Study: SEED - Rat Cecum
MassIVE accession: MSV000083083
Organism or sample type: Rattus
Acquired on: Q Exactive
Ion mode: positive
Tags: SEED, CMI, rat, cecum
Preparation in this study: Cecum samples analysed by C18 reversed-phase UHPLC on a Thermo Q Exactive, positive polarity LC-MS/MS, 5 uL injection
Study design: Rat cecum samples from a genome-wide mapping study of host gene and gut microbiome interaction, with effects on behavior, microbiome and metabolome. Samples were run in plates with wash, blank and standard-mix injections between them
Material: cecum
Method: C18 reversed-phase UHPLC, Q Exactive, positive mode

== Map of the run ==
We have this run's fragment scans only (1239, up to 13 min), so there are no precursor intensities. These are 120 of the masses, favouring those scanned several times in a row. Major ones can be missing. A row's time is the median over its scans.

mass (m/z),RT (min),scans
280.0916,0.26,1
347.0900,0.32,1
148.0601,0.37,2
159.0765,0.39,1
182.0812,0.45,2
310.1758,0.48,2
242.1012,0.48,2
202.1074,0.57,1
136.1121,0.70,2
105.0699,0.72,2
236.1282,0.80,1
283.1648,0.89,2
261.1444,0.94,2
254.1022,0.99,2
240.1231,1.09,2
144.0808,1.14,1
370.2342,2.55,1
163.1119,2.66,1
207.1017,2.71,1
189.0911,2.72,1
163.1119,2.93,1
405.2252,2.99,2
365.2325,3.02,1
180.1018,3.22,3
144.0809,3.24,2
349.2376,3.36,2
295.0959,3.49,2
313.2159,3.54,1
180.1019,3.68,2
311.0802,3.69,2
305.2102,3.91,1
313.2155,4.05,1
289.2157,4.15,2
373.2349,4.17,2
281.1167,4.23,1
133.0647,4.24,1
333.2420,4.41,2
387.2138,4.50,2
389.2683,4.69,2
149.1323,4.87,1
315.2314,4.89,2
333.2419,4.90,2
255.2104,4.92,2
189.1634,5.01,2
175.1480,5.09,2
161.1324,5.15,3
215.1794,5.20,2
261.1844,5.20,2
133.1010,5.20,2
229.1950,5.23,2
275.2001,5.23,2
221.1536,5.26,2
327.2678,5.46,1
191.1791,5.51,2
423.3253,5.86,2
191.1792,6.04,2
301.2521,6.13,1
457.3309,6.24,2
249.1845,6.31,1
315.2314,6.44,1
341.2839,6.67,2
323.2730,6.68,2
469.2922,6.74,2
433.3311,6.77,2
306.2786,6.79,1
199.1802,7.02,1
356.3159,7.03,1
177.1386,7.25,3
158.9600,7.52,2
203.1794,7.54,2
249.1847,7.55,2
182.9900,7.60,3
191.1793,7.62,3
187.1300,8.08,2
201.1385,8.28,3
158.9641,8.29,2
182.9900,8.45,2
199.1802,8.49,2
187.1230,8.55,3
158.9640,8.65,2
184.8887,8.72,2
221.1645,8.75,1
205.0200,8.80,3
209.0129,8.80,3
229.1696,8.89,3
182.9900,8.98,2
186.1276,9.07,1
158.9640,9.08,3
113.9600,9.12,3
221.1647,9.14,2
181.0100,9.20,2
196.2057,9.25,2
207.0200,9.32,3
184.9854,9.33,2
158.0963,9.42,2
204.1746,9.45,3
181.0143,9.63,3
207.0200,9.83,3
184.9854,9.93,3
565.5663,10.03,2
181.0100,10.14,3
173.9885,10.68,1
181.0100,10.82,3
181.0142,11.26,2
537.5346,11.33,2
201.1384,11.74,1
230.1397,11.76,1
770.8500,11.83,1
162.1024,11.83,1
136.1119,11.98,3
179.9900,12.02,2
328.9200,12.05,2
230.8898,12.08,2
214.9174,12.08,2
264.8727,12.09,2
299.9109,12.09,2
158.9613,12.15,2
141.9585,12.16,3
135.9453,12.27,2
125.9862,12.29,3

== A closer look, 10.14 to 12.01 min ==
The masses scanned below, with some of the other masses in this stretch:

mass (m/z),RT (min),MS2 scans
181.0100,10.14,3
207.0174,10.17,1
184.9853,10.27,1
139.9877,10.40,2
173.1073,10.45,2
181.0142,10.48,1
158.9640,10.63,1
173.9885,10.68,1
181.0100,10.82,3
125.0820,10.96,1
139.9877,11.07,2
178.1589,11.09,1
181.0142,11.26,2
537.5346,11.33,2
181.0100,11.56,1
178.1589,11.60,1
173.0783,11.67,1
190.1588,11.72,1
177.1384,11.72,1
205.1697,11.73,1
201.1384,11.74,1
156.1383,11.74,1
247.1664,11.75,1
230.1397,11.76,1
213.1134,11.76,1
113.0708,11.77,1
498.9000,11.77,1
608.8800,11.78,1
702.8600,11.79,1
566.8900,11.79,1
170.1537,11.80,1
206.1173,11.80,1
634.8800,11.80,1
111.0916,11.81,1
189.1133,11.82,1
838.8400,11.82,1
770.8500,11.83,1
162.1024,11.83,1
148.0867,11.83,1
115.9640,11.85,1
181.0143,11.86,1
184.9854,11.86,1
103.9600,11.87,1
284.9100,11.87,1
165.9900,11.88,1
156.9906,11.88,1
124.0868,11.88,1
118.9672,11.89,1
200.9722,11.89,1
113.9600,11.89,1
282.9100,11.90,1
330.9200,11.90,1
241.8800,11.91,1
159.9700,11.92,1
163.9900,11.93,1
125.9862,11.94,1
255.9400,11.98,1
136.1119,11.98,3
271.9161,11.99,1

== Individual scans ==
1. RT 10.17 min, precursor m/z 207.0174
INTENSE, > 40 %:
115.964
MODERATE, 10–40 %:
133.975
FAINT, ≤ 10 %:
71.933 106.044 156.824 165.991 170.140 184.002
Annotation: Reads as inorganic or metal-containing ion.

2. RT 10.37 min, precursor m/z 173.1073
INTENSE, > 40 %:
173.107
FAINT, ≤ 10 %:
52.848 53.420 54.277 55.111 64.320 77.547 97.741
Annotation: Best ion formula, uncertain: C11H13N2+. This scan alone may not settle the call.

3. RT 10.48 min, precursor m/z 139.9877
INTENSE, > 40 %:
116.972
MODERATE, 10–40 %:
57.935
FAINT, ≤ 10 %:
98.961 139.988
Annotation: Reads as inorganic or metal-containing ion.

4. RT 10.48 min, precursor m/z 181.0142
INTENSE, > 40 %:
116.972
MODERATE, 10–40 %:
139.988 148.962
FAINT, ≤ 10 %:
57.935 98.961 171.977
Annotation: Reads as inorganic or metal-containing ion.

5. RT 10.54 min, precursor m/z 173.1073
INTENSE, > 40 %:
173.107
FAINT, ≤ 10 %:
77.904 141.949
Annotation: Best ion formula, uncertain: C11H13N2+. This scan alone may not settle the call.

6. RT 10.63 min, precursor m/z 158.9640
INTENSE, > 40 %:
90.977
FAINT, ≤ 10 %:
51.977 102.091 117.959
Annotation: Reads as salt cluster ion.

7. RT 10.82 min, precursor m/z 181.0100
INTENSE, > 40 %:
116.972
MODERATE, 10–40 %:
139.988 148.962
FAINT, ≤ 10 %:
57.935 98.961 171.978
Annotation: Reads as inorganic or metal-containing ion.

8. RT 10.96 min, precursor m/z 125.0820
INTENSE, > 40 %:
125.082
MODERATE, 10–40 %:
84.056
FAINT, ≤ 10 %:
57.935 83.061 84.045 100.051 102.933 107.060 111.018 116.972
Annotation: Best ion formula, uncertain: C5H9N4+.
Assigned peaks: 83.061 C4H7N2+ (CH2N2 lost); 84.056 C3H6N3+ (C2H3N lost); 125.082 C5H9N4+ (precursor)

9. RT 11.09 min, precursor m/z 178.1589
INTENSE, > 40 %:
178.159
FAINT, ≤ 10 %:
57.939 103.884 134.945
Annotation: Best ion formula, uncertain: C12H20N+.

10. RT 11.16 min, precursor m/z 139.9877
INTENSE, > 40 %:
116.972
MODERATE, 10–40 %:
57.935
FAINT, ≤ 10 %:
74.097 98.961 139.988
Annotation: Reads as inorganic or metal-containing ion. This scan alone may not settle the call.

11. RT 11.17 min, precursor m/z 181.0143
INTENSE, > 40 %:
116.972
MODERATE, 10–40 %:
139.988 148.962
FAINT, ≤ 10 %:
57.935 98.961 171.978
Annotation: Reads as inorganic or metal-containing ion.

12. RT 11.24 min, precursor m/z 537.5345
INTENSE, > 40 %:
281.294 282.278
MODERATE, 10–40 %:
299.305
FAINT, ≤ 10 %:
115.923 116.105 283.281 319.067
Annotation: [M+H]+ of C34H68N2O2; a weak lead is N-[2-(hexadecanoylamino)ethyl]hexadecanamide, CCCCCCCCCCCCCCCC(=O)NCCNC(=O)CCCCCCCCCCCCCCC or something close to it.
Assigned peaks: 281.294 C18H37N2+; 282.278 C18H36NO+; 299.305 C18H39N2O+

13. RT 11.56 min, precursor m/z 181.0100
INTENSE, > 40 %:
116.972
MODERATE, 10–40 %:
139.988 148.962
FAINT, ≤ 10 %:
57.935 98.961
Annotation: Reads as inorganic or metal-containing ion.

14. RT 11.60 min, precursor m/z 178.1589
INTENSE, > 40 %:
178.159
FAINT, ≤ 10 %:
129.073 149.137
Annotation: Best ion formula, uncertain: C12H20N+. This scan alone may not settle the call.

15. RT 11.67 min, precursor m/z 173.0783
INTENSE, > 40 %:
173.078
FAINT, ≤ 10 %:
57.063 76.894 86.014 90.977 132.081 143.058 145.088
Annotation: Reads as inorganic or metal-containing ion. This scan alone may not settle the call.

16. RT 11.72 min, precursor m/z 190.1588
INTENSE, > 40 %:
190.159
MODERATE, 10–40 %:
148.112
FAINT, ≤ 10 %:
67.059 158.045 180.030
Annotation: C13H20N+; most likely C13H19N as [M+H]+. No structure assigned.
Assigned peaks: 148.112 C10H14N+ (C3H6 lost); 190.159 C13H20N+ (precursor)

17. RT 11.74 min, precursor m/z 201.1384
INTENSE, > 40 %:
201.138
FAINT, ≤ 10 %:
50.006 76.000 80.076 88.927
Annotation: Best ion formula, uncertain: C13H17N2+. This scan alone may not settle the call.

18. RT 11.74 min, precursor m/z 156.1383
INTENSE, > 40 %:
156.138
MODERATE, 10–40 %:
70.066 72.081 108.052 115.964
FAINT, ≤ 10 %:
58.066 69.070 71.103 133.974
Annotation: C9H18NO+; most likely C9H17NO as [M+H]+. No structure assigned.
Chance of each structure for C9H17NO [M+H]+: 2-(1-pyrrolidinyl)-3-pentanone, CCC(=O)C(C)N1CCCC1, p=11%; 1-methyl-3-propylpiperidin-4-one, CCCC1CN(C)CCC1=O, p=8%; 3-ethenyl-3,6-dimethyl-1,4-oxazepane, C=CC1(C)COCC(C)CN1, p=7%; 1-(1,2-dimethylpiperidin-3-yl)ethanone, CC(=O)C1CCCN(C)C1C, p=3%; something else, p=71%
Assigned peaks: 58.066 C3H8N+ (C6H10O lost); 69.070 C5H9+ (C4H9NO lost); 70.066 C4H8N+ (C5H10O lost); 72.081 C4H10N+ (C5H8O lost); 156.138 C9H18NO+ (precursor)

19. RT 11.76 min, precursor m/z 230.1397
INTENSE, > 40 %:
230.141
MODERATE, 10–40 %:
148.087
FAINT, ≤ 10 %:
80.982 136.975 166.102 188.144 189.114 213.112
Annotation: Best ion formula, uncertain: C12H16N5+.
Assigned peaks: 148.087 C8H10N3+ (C4H6N2 lost); 189.114 C10H13N4+ (C2H3N lost); 230.141 C12H16N5+ (precursor)

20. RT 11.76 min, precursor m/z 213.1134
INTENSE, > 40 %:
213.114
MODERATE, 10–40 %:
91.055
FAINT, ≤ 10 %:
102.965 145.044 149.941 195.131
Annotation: C12H13N4+; most likely C12H12N4 as [M+H]+. No structure assigned. This scan alone may not settle the call.
Chance of each structure for C12H12N4 [M+H]+: 5-Amino-1-benzyl-3-methyl-1H-pyrazole-4-carbonitrile, Cc1nn(Cc2ccccc2)c(N)c1C#N, p=10%; something else, p=90%
Assigned peaks: 91.055 C7H7+; 213.114 C12H13N4+ (precursor)

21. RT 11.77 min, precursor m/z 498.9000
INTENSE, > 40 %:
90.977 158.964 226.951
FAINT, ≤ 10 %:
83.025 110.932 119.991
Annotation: Reads as salt cluster ion.

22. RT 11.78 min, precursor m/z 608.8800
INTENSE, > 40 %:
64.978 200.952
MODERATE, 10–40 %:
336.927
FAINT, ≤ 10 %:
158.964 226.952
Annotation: Reads as inorganic or metal-containing ion.

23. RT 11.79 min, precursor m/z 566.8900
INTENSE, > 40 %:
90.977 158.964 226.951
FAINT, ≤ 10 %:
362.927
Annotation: Reads as salt cluster ion.

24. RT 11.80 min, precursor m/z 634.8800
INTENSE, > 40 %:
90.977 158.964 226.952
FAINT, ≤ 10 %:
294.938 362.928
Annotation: Reads as salt cluster ion.

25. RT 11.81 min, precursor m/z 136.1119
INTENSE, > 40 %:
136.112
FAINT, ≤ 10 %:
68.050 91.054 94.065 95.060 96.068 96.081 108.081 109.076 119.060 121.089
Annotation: The ion is C9H14N+.

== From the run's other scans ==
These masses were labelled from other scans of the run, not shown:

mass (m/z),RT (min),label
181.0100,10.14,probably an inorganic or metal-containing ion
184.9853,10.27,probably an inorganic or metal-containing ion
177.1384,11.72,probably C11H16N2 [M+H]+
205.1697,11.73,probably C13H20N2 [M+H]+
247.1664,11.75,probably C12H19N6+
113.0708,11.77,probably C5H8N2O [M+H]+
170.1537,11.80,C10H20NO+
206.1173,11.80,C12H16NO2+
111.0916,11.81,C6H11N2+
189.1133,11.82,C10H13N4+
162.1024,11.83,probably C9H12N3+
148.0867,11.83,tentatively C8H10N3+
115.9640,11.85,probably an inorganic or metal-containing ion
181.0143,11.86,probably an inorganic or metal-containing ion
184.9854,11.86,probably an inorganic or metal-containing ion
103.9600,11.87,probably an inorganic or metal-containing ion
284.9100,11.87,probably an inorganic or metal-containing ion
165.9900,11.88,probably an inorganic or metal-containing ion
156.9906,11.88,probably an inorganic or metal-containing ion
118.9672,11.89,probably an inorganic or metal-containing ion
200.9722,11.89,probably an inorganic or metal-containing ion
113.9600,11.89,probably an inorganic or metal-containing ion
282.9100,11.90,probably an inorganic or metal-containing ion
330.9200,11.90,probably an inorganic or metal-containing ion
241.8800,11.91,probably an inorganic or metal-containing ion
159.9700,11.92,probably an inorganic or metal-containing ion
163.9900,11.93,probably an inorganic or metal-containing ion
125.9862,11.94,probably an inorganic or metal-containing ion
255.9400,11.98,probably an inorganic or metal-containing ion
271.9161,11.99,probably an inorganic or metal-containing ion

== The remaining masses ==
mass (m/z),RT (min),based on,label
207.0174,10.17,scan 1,probably an inorganic or metal-containing ion
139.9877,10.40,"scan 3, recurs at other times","probably an inorganic or metal-containing ion (perhaps background, or a peak's tail)"
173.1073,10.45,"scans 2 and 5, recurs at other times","tentatively C11H13N2+ (perhaps background, or a peak's tail)"
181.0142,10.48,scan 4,probably an inorganic or metal-containing ion
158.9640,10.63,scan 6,probably a salt cluster ion
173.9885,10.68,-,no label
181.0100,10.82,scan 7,probably an inorganic or metal-containing ion
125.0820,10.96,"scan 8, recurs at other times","tentatively C5H9N4+ (perhaps background, or a peak's tail)"
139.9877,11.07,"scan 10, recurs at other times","probably an inorganic or metal-containing ion (perhaps background, or a peak's tail)"
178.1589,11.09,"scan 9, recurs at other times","tentatively C12H20N+ (perhaps background, or a peak's tail)"
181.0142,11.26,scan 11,probably an inorganic or metal-containing ion
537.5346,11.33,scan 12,"tentatively N-[2-(hexadecanoylamino)ethyl]hexadecanamide or an isomer, C34H68N2O2 [M+H]+, usually a lab contaminant"
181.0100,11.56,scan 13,probably an inorganic or metal-containing ion
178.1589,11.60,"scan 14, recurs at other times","tentatively C12H20N+ (perhaps background, or a peak's tail)"
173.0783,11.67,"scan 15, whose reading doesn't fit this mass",no label
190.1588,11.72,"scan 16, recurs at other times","probably C13H19N [M+H]+ (perhaps background, or a peak's tail)"
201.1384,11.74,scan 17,tentatively C13H17N2+
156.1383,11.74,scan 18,probably C9H17NO [M+H]+
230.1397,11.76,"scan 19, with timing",probably [M+NH4]+ of the molecule that gives 213.1134 (C12H12N4)
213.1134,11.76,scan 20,probably C12H12N4 [M+H]+
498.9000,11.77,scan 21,probably a salt cluster ion
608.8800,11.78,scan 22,probably an inorganic or metal-containing ion
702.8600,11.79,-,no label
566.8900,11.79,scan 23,probably a salt cluster ion
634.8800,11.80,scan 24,probably a salt cluster ion
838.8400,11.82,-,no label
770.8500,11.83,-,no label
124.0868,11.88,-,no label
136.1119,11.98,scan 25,probably C9H14N+

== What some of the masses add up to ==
- At 11.76 min, 2 masses probably come from one molecule, C12H12N4: 213.1134 [M+H]+ and 230.1397 [M+NH4]+.